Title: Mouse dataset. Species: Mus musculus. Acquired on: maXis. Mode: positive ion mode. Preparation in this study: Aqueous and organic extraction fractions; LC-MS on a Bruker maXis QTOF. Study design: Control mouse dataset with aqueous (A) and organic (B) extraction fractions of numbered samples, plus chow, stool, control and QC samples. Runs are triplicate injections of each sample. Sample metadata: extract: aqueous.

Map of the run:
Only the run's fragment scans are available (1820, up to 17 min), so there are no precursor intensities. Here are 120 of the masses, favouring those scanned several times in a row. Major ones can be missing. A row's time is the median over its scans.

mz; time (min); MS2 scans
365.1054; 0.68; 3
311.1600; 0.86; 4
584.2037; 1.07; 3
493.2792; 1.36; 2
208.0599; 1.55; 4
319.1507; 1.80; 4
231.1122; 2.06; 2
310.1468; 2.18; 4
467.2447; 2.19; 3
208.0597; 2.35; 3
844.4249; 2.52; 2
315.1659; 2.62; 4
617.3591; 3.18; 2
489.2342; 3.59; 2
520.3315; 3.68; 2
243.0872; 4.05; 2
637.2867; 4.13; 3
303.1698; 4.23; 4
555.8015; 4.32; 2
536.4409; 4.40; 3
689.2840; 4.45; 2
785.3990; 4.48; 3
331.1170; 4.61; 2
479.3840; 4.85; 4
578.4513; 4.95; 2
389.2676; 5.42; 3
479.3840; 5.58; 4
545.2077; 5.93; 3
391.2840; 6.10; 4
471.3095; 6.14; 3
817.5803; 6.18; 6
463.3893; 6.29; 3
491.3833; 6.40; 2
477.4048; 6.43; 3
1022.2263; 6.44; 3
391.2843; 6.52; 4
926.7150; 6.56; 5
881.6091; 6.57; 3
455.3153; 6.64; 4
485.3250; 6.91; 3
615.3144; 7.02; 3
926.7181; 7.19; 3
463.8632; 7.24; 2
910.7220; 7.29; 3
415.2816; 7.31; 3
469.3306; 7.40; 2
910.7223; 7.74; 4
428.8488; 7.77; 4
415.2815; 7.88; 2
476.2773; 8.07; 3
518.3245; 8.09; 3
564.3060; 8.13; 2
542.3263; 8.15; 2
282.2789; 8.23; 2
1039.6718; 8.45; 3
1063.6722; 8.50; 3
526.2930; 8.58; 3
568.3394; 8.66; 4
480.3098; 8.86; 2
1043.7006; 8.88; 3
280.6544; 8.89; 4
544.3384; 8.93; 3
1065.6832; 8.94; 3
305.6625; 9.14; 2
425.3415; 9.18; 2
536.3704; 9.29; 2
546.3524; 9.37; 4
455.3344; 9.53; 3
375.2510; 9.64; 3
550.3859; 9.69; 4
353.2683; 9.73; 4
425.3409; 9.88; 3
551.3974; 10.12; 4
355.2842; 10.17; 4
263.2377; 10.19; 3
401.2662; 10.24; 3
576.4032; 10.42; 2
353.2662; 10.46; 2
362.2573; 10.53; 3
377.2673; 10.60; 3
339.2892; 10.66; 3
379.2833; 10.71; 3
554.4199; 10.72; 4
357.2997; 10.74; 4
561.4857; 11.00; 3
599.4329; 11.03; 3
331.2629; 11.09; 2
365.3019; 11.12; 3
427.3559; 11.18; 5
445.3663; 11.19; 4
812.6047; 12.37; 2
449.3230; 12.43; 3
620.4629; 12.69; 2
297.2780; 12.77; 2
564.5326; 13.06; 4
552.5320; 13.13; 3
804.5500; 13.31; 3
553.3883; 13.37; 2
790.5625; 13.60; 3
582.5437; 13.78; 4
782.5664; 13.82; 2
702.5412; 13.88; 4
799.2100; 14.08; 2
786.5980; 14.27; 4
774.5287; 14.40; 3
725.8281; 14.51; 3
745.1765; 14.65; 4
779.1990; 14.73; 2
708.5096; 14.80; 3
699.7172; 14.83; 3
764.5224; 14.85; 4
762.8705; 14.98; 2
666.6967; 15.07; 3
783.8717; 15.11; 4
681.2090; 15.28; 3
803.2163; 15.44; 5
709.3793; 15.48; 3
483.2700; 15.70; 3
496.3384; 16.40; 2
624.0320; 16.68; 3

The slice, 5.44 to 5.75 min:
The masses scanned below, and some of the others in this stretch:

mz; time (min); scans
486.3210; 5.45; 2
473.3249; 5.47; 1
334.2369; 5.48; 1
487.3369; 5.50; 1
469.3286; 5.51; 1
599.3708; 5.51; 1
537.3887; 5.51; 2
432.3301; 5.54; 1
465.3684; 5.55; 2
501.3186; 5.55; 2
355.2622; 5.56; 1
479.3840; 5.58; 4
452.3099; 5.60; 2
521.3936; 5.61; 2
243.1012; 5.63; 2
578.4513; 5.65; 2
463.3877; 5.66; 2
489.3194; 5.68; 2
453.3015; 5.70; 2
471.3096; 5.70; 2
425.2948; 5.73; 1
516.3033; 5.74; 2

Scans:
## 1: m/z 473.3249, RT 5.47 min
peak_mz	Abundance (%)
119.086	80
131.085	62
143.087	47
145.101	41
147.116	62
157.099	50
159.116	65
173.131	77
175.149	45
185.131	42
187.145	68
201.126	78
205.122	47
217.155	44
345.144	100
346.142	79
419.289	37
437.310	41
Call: Composition C29H45O5+; not identified further.

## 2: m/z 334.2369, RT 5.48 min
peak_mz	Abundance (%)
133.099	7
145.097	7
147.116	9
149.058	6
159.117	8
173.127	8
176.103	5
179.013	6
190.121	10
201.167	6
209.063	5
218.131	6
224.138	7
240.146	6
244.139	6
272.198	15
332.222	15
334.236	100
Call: Assigned product ions: 190.121 C12H16NO+, 159.117 C12H15+, 149.058 C9H9O2+, 147.116 C11H15+. Tentative composition C20H32NO3+.

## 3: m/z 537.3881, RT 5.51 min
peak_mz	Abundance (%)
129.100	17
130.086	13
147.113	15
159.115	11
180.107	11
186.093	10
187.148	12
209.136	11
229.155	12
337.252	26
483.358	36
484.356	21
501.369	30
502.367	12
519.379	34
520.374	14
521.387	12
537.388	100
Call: Unassigned.

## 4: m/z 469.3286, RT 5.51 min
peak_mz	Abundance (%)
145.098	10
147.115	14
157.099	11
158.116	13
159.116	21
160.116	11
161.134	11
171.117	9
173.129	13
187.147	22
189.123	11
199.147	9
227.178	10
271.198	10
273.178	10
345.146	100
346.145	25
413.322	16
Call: Tentative composition C30H45O4+. This scan alone may not settle the call. Some main peaks are unassigned, so the spectrum may be mixed.

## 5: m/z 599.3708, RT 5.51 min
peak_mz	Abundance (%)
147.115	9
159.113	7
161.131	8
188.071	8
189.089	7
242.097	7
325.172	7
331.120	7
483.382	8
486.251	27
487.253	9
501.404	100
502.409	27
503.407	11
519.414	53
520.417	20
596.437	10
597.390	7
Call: Precursor loses SO3 to 519.414. By mass alone: 161.131 C12H17+.

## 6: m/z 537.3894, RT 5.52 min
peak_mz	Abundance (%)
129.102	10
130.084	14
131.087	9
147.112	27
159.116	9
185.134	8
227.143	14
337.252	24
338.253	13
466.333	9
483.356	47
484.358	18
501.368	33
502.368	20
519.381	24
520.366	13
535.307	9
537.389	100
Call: Precursor loses 2 H2O to 501.368, 3 H2O to 483.356. By mass alone: 159.116 C12H15+, 147.112 C6H15N2O2+, 129.102 C6H13N2O+.

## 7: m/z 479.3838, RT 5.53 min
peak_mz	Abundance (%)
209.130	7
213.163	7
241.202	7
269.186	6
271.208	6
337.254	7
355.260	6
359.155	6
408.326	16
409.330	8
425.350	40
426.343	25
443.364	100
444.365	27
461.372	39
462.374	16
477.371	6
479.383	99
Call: Precursor loses H2O to 461.372, 3 H2O to 425.350. [M+H]+ of C28H50N2O4; probably Putrescine-CA, CC(CCC(=O)NCCCCN)C1CCC2C3C(O)CC4CC(O)CCC4(C)C3CC(O)C12C or a near isomer. Estimated probability 0.83. Class: Steroids and steroid derivatives.
Structure candidates for C28H50N2O4 [M+H]+, most likely first: Putrescine-CA, CC(CCC(=O)NCCCCN)C1CCC2C3C(O)CC4CC(O)CCC4(C)C3CC(O)C12C (0.45) | CC(CCC(=O)NCCCCN)C1CCC2C3C(O)C(O)C4CC(O)CCC4(C)C3CCC12C (in silico) (0.03) | none of these (0.52)

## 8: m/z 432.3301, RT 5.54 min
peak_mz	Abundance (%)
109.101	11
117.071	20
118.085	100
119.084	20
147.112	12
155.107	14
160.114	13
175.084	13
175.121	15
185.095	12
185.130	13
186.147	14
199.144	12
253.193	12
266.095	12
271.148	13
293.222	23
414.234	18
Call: By mass alone: 147.112 C6H15N2O2+, 109.101 C8H13+.

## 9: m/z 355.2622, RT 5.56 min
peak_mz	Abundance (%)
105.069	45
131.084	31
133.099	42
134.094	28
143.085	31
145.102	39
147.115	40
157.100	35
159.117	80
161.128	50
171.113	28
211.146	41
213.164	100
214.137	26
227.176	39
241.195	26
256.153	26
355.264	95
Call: Assigned product ions: 213.164 C16H21+, 159.117 C12H15+. Composition C24H35O2+; not identified further.

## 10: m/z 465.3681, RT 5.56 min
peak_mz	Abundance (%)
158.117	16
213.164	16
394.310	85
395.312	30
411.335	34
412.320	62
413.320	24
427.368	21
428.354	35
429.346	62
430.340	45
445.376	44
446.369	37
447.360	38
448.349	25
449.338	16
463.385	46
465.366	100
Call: Precursor loses 2 H2O to 429.346, 3 H2O to 411.335. Assigned ions: 429.346 C27H45N2O2+, 412.320 C27H42NO2+, 394.310 C27H40NO+. [M+H]+ of C27H48N2O4; probably 1,3-diaminopropane-CA, CC(CCC(=O)NCCCN)C1CCC2C3C(O)CC4CC(O)CCC4(C)C3CC(O)C12C or a near isomer.

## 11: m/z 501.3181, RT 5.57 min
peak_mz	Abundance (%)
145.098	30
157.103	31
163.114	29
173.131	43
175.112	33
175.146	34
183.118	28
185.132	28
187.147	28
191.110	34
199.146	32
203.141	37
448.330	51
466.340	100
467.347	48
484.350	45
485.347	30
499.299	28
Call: Tentative composition C30H45O6+. This scan alone may not settle the call.

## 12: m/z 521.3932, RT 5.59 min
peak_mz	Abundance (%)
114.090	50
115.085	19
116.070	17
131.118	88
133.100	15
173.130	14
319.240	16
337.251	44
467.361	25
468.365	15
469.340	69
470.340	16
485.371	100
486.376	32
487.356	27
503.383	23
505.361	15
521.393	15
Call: Precursor loses H2O to 503.383, 2 H2O to 485.371, 3 H2O to 467.361. Assigned ions: 485.371 C30H49N2O3+, 469.340 C29H45N2O3+, 131.118 C6H15N2O+, 114.090 C6H12NO+. C30H53N2O5+; most likely C30H52N2O5 as [M+H]+. No structure assigned. Estimated probability 0.85. Class: Steroids and steroid derivatives.
Structure candidates for C30H52N2O5 [M+H]+, most likely first: CC(=O)NCCCCNC(=O)CCC(C)C1CCC2C3C(O)C(O)C4CC(O)CCC4(C)C3CCC12C (in silico) (0.14) | N-acetyl-putrescine-CA, CC(=O)NCCCCNC(=O)CCC(C)C1CCC2C3C(O)CC4CC(O)CCC4(C)C3CC(O)C12C (in silico) (0.03) | CCCNC(=O)CCNC(=O)CCC(C)C1CCC2C3C(O)CC4CC(O)CCC4(C)C3CC(O)C12C (0.03) | none of these (0.80)

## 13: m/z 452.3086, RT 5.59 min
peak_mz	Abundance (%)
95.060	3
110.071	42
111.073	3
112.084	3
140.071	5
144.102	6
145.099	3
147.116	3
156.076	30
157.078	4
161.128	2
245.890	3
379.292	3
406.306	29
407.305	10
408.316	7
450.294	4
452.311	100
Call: C24H42N3O5+; most likely C24H41N3O5 as [M+H]+. No structure assigned. Estimated probability 0.91. Class: Carboxylic acids and derivatives.
Structure candidates for C24H41N3O5 [M+H]+, most likely first: O=C(O)CCCCCCCCCCCCCCCCC(=O)NC(Cc1cnc[nH]1)C(=O)O (in silico) (0.12) | O=C(CCCCCCCC1OC1CCCCCCCCO)NC(Cc1cnc[nH]1)C(=O)O (in silico) (0.04) | none of these (0.84)

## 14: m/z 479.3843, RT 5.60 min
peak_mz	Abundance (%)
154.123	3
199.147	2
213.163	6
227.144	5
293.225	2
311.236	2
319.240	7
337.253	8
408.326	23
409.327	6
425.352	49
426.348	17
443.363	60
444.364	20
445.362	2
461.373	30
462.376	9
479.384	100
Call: Putrescine-CA, CC(CCC(=O)NCCCCN)C1CCC2C3C(O)CC4CC(O)CCC4(C)C3CC(O)C12C or a close isomer (C28H50N2O4, [M+H]+). Estimated probability 0.90. Class: Steroids and steroid derivatives.
Structure candidates for C28H50N2O4 [M+H]+, most likely first: Putrescine-CA, CC(CCC(=O)NCCCCN)C1CCC2C3C(O)CC4CC(O)CCC4(C)C3CC(O)C12C (0.49) | CC(CCC(=O)NCCCCN)C1CCC2C3C(O)C(O)C4CC(O)CCC4(C)C3CCC12C (in silico) (0.03) | none of these (0.48)

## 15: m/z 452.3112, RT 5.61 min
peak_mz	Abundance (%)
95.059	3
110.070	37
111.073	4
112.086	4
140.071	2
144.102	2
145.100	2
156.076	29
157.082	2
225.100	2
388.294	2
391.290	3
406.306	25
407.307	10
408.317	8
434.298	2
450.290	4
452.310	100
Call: C24H42N3O5+; most likely C24H41N3O5 as [M+H]+. No structure assigned. Estimated probability 0.92. Class: Carboxylic acids and derivatives.
Structure candidates for C24H41N3O5 [M+H]+, most likely first: O=C(O)CCCCCCCCCCCCCCCCC(=O)NC(Cc1cnc[nH]1)C(=O)O (in silico) (0.12) | O=C(CCCCCCCC1OC1CCCCCCCCO)NC(Cc1cnc[nH]1)C(=O)O (in silico) (0.04) | none of these (0.84)

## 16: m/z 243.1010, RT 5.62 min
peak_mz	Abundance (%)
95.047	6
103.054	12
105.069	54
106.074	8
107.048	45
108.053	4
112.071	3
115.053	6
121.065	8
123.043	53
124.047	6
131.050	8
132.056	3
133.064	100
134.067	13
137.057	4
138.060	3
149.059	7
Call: Equol, C15H14O3, [M+H]+, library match (level 2). SMILES Oc1ccc(C2COc3cc(O)ccc3C2)cc1. Class: Phenylpropanoids and polyketides / Isoflavonoids.

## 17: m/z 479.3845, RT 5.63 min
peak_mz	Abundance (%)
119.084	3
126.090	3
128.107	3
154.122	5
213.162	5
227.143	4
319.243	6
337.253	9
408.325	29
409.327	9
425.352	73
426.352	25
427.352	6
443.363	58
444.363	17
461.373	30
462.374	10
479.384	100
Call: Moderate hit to Putrescine-CA, CC(CCC(=O)NCCCCN)C1CCC2C3C(O)CC4CC(O)CCC4(C)C3CC(O)C12C; C28H50N2O4 as [M+H]+. The formula is firmer than the structure.

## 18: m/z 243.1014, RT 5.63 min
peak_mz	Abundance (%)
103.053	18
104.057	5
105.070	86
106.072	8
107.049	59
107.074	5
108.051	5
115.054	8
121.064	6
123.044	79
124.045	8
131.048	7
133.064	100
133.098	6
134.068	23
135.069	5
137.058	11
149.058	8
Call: Characteristic ions: 107.049 hydroxybenzyl. C15H14O3, [M+H]+: Equol or an isomer (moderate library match). Oc1ccc(C2COc3cc(O)ccc3C2)cc1. (Phenylpropanoids and polyketides > Isoflavonoids)

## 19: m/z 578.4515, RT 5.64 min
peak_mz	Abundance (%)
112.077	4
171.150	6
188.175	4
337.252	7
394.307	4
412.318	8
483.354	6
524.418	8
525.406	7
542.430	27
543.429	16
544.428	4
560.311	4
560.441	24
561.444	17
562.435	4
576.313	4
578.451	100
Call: Precursor loses H2O to 560.441, 2 H2O to 542.430, 3 H2O to 524.418. Fragment formulas: 560.441 C33H58N3O4+, 542.430 C33H56N3O3+, 524.418 C33H54N3O2+. Tentative composition C33H60N3O5+. Estimated probability 0.80.
Structure candidates for C33H59N3O5 [M+H]+, most likely first: CC(=O)NCCCCNCCCNC(=O)CCC(C)C1CCC2C3C(O)C(O)C4CC(O)CCC4(C)C3CCC12C (0.20) | none of these (0.80)

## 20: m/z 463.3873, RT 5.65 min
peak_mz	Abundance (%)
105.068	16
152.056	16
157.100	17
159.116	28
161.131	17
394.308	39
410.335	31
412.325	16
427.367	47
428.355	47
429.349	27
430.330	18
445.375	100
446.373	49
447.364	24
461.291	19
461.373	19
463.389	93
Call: Precursor loses H2O to 445.375, 2 H2O to 427.367. Composition C28H51N2O3+; not identified further.

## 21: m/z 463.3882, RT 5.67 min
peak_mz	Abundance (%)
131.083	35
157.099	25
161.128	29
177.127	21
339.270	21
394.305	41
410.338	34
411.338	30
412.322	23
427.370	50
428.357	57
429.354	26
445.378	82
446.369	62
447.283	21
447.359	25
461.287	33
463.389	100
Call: Precursor loses H2O to 445.378. Tentative composition C28H51N2O3+.

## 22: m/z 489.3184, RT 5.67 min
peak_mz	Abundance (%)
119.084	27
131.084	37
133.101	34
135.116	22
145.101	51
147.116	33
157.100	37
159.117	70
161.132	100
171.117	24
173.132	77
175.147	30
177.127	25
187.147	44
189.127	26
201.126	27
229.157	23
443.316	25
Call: C29H45O6+; most likely C29H44O6 as [M+H]+. No structure assigned. Estimated probability 0.79.
Structure candidates for C29H44O6 [M+H]+, most likely first: CC1(C)CCC2(C(=O)O)CCC3=C(CCC4C3(C)CCC3C4(C)CC(O)C(O)C3(C)C(=O)O)C2C1 (0.28) | none of these (0.72)

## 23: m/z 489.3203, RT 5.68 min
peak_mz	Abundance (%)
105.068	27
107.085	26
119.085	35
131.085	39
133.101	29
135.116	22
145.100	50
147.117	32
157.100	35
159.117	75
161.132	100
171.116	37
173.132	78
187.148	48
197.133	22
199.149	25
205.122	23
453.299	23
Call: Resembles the [M+H]+ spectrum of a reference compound (CC1CCC2(C(=O)O)CCC3(C)C(=CCC4C5(C)C(O)C(O)C(O)C(C)(C)C5CCC43C)C2C1(C)O, m/z 505.3524); the precursor differs by -CH4. Likely C29H44O6, observed as [M+H]+. The formula is firmer than the structure.

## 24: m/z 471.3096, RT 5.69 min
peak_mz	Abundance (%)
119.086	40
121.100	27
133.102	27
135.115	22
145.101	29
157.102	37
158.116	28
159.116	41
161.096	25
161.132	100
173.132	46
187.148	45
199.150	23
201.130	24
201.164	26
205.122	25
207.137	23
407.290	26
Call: Fragments: 173.132 C13H17+, 161.132 C12H17+. C29H43O5+; most likely C29H42O5 as [M+H]+. No structure assigned. Estimated probability 0.82.

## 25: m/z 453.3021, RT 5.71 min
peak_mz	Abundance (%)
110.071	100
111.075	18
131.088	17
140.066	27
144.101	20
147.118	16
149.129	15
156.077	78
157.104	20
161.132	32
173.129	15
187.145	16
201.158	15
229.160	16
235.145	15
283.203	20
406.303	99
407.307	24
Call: Comes out with scan 22, and together they fit one molecule, C29H44O6, as [M+H]+ there and [M+H-2H2O]+ here. The ion is then C29H41O4+.

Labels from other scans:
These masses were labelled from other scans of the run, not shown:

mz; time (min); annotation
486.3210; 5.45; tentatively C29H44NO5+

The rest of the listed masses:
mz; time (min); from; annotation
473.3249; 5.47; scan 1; probably C29H45O5+
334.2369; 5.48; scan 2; tentatively C20H32NO3+
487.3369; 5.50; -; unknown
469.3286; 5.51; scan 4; tentatively C30H45O4+ (the spectrum may be mixed)
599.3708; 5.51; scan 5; unknown
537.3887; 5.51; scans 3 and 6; unknown
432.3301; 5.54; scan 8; unknown
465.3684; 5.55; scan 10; likely 1,3-diaminopropane-CA or an isomer, C27H48N2O4 [M+H]+
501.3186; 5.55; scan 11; tentatively C30H45O6+
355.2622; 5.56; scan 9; probably C24H35O2+
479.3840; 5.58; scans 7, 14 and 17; likely Putrescine-CA or an isomer, C28H50N2O4 [M+H]+
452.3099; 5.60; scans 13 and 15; probably C24H41N3O5 [M+H]+
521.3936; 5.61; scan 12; probably C30H52N2O5 [M+H]+
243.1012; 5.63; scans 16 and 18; putatively Equol, C15H14O3 [M+H]+
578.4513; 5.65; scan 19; tentatively C33H60N3O5+
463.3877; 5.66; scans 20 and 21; probably C28H51N2O3+
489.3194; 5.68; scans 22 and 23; probably C29H44O6 [M+H]+
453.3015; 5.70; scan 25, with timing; probably [M+H-2H2O]+ of the molecule that gives 489.3194 (C29H44O6)
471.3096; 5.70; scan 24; probably C29H42O5 [M+H]+
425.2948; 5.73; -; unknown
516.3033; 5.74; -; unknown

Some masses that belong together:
- At 5.68 min, 2 masses probably come from one molecule, C29H44O6: 489.3194 [M+H]+ and 453.3015 [M+H-2H2O]+.